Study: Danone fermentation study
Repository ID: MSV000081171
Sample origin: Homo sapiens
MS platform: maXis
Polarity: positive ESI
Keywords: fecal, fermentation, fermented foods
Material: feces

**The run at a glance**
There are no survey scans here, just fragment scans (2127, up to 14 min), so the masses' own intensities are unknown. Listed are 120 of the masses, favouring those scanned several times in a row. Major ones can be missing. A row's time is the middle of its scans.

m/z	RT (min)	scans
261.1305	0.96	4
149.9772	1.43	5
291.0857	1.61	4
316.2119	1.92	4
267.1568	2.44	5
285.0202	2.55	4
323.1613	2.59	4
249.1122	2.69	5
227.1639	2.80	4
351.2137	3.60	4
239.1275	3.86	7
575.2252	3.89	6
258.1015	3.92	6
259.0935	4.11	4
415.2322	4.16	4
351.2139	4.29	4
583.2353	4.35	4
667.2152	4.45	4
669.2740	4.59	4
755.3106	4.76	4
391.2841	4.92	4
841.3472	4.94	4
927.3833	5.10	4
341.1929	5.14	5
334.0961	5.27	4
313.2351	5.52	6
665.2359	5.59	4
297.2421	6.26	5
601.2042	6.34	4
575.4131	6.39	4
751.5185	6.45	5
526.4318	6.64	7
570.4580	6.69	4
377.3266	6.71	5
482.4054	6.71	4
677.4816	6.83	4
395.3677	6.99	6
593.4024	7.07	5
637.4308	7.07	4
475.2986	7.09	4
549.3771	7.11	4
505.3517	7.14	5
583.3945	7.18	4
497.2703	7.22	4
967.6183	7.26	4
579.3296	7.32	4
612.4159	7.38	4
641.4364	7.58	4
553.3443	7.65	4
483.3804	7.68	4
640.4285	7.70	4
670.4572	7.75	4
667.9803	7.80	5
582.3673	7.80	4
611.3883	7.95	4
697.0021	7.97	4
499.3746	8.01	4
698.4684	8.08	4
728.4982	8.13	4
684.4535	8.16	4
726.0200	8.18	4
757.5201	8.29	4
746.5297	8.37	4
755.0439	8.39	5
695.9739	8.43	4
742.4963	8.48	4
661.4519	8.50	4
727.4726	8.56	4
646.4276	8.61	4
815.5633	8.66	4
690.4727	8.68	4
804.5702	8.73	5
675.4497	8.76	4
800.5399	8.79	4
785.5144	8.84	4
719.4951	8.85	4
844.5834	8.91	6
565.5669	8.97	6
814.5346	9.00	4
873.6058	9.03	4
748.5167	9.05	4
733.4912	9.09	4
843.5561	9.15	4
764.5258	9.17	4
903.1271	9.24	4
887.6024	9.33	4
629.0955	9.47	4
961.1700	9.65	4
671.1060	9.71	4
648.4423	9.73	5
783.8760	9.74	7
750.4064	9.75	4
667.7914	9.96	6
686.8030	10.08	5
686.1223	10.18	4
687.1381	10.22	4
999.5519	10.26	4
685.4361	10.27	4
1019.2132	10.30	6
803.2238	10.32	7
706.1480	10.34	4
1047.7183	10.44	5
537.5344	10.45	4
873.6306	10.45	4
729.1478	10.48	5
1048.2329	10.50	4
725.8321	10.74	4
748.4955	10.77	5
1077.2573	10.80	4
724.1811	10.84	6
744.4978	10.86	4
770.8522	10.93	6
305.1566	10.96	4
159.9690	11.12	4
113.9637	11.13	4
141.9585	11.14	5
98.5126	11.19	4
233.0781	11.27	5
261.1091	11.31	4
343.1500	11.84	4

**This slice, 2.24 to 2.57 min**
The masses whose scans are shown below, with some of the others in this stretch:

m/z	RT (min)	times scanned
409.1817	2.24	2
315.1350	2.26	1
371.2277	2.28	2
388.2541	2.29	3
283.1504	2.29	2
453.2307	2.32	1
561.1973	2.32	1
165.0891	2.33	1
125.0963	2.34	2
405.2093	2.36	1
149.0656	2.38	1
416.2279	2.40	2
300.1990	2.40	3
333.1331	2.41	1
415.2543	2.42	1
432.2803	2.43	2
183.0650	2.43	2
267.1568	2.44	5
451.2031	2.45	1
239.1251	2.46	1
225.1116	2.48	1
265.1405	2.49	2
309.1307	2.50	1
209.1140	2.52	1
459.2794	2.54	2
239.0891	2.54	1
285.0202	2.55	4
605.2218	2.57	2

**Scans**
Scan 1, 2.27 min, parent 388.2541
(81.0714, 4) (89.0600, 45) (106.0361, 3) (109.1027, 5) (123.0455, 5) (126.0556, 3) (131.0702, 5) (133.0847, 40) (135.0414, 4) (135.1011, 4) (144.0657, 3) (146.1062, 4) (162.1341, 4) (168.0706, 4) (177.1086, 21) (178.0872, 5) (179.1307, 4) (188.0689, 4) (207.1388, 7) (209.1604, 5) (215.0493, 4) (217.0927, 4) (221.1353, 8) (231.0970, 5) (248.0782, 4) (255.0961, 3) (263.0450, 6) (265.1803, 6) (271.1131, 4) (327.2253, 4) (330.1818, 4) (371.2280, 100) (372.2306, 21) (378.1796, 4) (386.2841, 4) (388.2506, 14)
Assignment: Likely Octaethylene glycol, OCCOCCOCCOCCOCCOCCOCCOCCO (C16H34O9, [M+NH4]+). This scan alone may not settle the call. Estimated probability 0.78.
Structure candidates for C16H34O9 [M+NH4]+, most likely first: Octaethylene glycol, OCCOCCOCCOCCOCCOCCOCCOCCO, p=0.78; none of these, p=0.22
Peaks: 388.2506 = C16H38NO9+ (precursor); 371.2280 = C16H35O9+; 207.1388 = C13H19O2+; 131.0702 = C6H11O3+; 89.0600 = C4H9O2+

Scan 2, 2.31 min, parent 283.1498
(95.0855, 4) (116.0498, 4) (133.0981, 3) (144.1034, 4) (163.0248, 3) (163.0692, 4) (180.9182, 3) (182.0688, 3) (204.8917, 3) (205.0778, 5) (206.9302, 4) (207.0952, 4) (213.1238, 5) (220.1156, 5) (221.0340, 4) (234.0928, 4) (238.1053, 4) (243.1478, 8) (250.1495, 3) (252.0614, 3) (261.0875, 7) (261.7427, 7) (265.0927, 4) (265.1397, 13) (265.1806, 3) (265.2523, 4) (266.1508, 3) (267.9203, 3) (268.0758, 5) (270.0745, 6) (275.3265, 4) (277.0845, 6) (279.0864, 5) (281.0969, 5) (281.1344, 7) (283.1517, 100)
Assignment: Losses from the precursor: H2O to 265.1397. Small ions: 95.0855 C7H11+.

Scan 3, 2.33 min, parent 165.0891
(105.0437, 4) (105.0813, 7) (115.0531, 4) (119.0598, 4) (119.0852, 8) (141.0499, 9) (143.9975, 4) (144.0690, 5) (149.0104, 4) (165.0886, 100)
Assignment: Best ion formula, uncertain: C8H14NaO2+. This scan alone may not settle the call.

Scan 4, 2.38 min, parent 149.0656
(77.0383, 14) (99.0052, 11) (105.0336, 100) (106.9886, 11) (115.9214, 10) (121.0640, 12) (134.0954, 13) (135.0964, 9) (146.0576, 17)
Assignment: No confident match or formula.

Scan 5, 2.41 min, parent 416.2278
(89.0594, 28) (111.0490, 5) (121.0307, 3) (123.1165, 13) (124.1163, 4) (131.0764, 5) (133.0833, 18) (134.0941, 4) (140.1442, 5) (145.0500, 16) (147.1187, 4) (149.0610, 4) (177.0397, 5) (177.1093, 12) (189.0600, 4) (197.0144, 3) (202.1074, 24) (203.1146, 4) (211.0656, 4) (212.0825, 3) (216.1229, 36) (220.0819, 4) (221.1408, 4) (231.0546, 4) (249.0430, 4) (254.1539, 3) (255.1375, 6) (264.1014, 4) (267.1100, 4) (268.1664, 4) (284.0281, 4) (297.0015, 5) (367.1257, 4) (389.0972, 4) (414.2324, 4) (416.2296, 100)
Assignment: Ion C20H34NO8+, likely [M+H]+ of C20H33NO8; structure open. This scan alone may not settle the call. Estimated probability 0.89.
Peaks: 416.2296 = C20H34NO8+ (precursor); 268.1664 = C15H24O4+•; 255.1375 = C17H19O2+; 254.1539 = C17H20NO+; 221.1408 = C13H19NO2+•; 220.0819 = C8H14NO6+; 216.1229 = C10H18NO4+; 202.1074 = C9H16NO4+; 177.0397 = C6H9O6+; 145.0500 = C6H9O4+; 123.1165 = C9H15+; 89.0594 = C4H9O2+

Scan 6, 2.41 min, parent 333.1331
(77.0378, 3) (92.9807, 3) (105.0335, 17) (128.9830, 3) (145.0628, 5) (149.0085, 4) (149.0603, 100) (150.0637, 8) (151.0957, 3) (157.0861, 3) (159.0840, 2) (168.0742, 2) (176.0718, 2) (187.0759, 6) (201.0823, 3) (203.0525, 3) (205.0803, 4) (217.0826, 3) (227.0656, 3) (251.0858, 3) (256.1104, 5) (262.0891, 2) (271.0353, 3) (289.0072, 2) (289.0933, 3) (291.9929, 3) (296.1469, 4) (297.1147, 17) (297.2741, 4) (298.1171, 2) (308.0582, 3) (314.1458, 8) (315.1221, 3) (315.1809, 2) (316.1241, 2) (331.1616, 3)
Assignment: Best ion formula, uncertain: C18H21O6+. Estimated probability 0.74.
Peaks: 187.0759 = C12H11O2+; 149.0603 = C9H9O2+; 149.0085 = C4H5O6+; 105.0335 = C7H5O+

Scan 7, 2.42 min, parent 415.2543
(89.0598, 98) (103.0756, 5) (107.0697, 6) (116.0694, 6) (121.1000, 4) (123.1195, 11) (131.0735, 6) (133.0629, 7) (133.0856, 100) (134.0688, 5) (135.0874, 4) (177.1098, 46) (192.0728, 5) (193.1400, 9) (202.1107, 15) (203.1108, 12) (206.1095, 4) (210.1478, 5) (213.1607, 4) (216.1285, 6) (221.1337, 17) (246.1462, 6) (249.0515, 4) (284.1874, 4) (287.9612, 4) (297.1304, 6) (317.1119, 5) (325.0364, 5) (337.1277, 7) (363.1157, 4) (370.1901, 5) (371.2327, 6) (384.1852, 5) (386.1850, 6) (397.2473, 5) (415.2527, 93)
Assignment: Likely Nonaethylene glycol, OCCOCCOCCOCCOCCOCCOCCOCCOCCO (C18H38O10, [M+H]+). This scan alone may not settle the call. Estimated probability 0.77.
Structure candidates for C18H38O10 [M+H]+, most likely first: Nonaethylene glycol, OCCOCCOCCOCCOCCOCCOCCOCCOCCO, p=0.77; OCCOCCOCCOCC(COCCO)COCCOCCOCCO, p=0.05; COCOCOCCCOCOCCCOCOCCCOCCOCCO, p=0.03; none of these, p=0.15
Peaks: 415.2527 = C18H39O10+ (precursor); 133.0856 = C6H13O3+; 107.0697 = C4H11O3+; 103.0756 = C5H11O2+; 89.0598 = C4H9O2+

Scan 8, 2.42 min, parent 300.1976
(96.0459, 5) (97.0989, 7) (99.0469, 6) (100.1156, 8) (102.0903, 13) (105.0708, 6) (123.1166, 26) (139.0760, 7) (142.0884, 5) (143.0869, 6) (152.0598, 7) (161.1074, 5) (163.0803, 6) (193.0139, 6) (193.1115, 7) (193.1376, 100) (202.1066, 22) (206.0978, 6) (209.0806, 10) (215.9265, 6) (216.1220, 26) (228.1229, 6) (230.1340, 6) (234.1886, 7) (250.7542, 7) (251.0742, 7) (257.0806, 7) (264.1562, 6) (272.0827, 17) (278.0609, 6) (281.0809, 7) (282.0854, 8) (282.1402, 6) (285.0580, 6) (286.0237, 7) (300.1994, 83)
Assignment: Small ions: 139.0760 C8H11O2+, 123.1166 C9H15+.

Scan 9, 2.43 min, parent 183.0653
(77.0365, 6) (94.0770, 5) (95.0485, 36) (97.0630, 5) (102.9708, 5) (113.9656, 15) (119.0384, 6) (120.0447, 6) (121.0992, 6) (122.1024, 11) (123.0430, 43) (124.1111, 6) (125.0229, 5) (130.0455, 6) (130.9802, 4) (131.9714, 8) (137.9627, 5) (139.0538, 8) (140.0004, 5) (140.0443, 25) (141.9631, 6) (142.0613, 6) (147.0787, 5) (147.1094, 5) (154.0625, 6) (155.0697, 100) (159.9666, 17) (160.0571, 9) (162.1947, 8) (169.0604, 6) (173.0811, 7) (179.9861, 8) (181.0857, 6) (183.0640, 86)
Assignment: [M+H]+ of C9H10O4; a weak lead is Syringaldehyde, COc1cc(C=O)cc(OC)c1O or something close to it. This scan alone may not settle the call. Estimated probability 0.52.
Structure candidates for C9H10O4 [M+H]+, most likely first: Syringaldehyde, COc1cc(C=O)cc(OC)c1O, p=0.32; 2,2-dimethoxycyclohepta-4,6-diene-1,3-dione, COC1(OC)C(=O)C=CC=CC1=O, p=0.07; 2-hydroxy-3,4-dimethoxybenzaldehyde, COc1ccc(C=O)c(O)c1OC, p=0.06; none of these, p=0.55
Peaks: 183.0640 = C9H11O4+ (precursor); 155.0697 = C8H11O3+; 125.0229 = C6H5O3+; 123.0430 = C7H7O2+; 95.0485 = C6H7O+

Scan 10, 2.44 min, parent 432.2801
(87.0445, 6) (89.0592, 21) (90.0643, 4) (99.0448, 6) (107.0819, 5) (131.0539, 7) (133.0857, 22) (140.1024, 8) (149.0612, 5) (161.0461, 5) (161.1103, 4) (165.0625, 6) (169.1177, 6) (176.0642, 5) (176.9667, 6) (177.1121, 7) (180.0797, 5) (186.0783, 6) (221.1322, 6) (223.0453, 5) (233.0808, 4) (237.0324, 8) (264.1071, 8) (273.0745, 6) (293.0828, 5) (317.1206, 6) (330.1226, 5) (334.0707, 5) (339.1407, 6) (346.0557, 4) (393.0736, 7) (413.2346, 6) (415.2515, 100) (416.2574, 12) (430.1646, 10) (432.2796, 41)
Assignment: Appears at about the same time as scan 7, and the two masses fit one molecule, C18H38O10, as [M+H]+ there and [M+NH4]+ here. Tentatively Nonaethylene glycol, OCCOCCOCCOCCOCCOCCOCCOCCOCCO (C18H38O10, [M+NH4]+). This ion alone may not settle the call. Estimated probability 0.54.
Peaks: 432.2796 = C18H42NO10+ (precursor); 415.2515 = C18H39O10+; 223.0453 = C7H11O8+; 221.1322 = C17H17+; 180.0797 = C13H10N+; 177.1121 = C8H17O4+; 133.0857 = C6H13O3+; 99.0448 = C5H7O2+; 89.0592 = C4H9O2+; 87.0445 = C4H7O2+

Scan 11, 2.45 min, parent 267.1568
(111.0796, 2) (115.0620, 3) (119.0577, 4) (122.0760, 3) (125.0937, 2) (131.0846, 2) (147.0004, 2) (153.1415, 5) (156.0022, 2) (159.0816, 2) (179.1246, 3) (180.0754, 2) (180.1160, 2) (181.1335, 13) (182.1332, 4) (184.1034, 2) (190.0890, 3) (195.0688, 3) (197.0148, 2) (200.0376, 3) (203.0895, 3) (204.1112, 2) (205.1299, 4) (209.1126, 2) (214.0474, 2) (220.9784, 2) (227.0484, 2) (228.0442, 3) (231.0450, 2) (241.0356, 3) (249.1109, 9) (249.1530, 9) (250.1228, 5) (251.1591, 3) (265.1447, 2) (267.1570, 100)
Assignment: Best ion formula, uncertain: C13H24NaO4+. This scan alone may not settle the call.

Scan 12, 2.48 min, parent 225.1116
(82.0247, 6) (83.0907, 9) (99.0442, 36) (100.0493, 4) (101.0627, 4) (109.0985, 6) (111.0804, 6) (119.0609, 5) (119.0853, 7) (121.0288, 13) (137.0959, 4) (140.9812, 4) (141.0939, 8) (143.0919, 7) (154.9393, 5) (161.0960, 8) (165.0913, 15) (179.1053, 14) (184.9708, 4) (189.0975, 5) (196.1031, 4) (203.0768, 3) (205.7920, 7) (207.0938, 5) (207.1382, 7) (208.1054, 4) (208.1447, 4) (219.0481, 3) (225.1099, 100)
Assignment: Losses from the precursor: CH2O2 to 179.1053, C2H4O2 to 165.0913, CH2O2 + H2O to 161.0960. Small ions: 119.0853 C9H11+, 111.0804 C7H11O+, 99.0442 C5H7O2+.

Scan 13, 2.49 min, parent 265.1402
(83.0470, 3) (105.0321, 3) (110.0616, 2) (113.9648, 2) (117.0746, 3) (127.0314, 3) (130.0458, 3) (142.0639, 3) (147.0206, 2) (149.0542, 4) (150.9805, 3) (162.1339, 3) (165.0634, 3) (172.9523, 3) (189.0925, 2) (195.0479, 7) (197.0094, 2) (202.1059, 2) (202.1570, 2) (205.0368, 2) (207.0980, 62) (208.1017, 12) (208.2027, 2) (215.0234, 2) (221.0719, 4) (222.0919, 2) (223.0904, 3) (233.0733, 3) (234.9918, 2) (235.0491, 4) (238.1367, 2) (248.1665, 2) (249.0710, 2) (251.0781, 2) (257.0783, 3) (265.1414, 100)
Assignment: Best ion formula, uncertain: C13H22NaO4+. This scan alone may not settle the call. Estimated probability 0.82.
Peaks: 265.1414 = C13H22NaO4+ (precursor); 207.0980 = C10H16NaO3+; 83.0470 = C3H8NaO+

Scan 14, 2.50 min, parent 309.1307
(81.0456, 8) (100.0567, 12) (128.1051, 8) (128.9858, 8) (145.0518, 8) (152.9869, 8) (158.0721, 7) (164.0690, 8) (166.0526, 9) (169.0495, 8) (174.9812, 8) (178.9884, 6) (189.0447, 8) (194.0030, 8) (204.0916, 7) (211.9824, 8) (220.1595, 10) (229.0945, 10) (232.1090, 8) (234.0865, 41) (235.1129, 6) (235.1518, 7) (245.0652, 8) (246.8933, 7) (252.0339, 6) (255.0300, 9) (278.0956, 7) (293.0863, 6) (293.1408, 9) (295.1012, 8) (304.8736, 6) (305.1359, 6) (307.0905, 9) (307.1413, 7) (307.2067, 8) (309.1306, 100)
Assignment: Best ion formula, uncertain: C14H22NaO6+. This scan alone may not settle the call.

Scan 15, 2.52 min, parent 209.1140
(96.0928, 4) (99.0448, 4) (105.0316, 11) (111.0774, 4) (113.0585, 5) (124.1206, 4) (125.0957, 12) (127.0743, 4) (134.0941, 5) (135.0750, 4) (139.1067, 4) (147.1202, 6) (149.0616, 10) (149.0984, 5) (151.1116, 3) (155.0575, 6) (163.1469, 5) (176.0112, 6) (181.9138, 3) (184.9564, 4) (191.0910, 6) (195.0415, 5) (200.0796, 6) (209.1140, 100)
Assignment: Best ion formula, uncertain: C10H18NaO3+. This scan alone may not settle the call.

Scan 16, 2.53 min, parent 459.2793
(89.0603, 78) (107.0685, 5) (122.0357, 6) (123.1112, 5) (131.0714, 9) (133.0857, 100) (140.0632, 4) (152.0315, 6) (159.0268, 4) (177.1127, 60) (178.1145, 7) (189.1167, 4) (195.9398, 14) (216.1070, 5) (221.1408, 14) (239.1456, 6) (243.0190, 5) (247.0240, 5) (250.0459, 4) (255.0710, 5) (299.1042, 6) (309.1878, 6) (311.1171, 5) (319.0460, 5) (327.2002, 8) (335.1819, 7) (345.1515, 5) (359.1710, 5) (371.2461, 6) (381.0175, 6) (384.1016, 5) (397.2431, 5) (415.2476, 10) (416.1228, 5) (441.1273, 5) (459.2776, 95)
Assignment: Likely decaethylene glycol, OCCOCCOCCOCCOCCOCCOCCOCCOCCOCCO (C20H42O11, [M+H]+). Estimated probability 0.79. Class: Organooxygen compounds.
Structure candidates for C20H42O11 [M+H]+, most likely first: decaethylene glycol, OCCOCCOCCOCCOCCOCCOCCOCCOCCOCCO, p=0.79; none of these, p=0.21
Peaks: 459.2776 = C20H43O11+ (precursor); 397.2431 = C18H37O9+; 327.2002 = C14H31O8+; 177.1127 = C8H17O4+; 133.0857 = C6H13O3+; 89.0603 = C4H9O2+

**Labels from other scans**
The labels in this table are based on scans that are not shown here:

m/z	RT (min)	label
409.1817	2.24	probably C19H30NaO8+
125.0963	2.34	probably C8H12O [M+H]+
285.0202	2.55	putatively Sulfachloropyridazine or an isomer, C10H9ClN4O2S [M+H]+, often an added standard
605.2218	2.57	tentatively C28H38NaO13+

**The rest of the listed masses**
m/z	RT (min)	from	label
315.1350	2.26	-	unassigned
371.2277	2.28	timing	probably [M+H]+ of the molecule that gives 388.2541 (likely Octaethylene glycol), usually a lab contaminant
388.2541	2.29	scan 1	likely Octaethylene glycol, C16H34O9 [M+NH4]+, usually a lab contaminant
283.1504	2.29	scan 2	unassigned
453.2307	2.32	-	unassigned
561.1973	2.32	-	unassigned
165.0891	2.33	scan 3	tentatively C8H14NaO2+
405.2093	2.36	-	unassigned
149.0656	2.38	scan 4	unassigned
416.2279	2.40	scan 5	probably C20H33NO8 [M+H]+
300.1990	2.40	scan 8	unassigned
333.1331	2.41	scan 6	tentatively C18H21O6+
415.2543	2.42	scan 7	likely Nonaethylene glycol, C18H38O10 [M+H]+, usually a lab contaminant
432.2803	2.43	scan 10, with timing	probably [M+NH4]+ of the molecule that gives 415.2543 (likely Nonaethylene glycol), usually a lab contaminant
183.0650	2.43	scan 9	tentatively Syringaldehyde or an isomer, C9H10O4 [M+H]+
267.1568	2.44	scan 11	tentatively C13H24NaO4+
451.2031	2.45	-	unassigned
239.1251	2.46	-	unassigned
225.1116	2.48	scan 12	unassigned
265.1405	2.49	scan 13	tentatively C13H22NaO4+
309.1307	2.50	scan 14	tentatively C14H22NaO6+
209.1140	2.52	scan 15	tentatively C10H18NaO3+
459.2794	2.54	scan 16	likely decaethylene glycol, C20H42O11 [M+H]+, usually a lab contaminant
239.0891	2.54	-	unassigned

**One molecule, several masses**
- At 2.29 min, 2 masses probably come from one molecule, likely Octaethylene glycol (C16H34O9), usually a lab contaminant: 388.2541 [M+NH4]+ and 371.2277 [M+H]+.
- At 2.42 min, 2 masses probably come from one molecule, likely Nonaethylene glycol (C18H38O10), usually a lab contaminant: 415.2543 [M+H]+ and 432.2803 [M+NH4]+.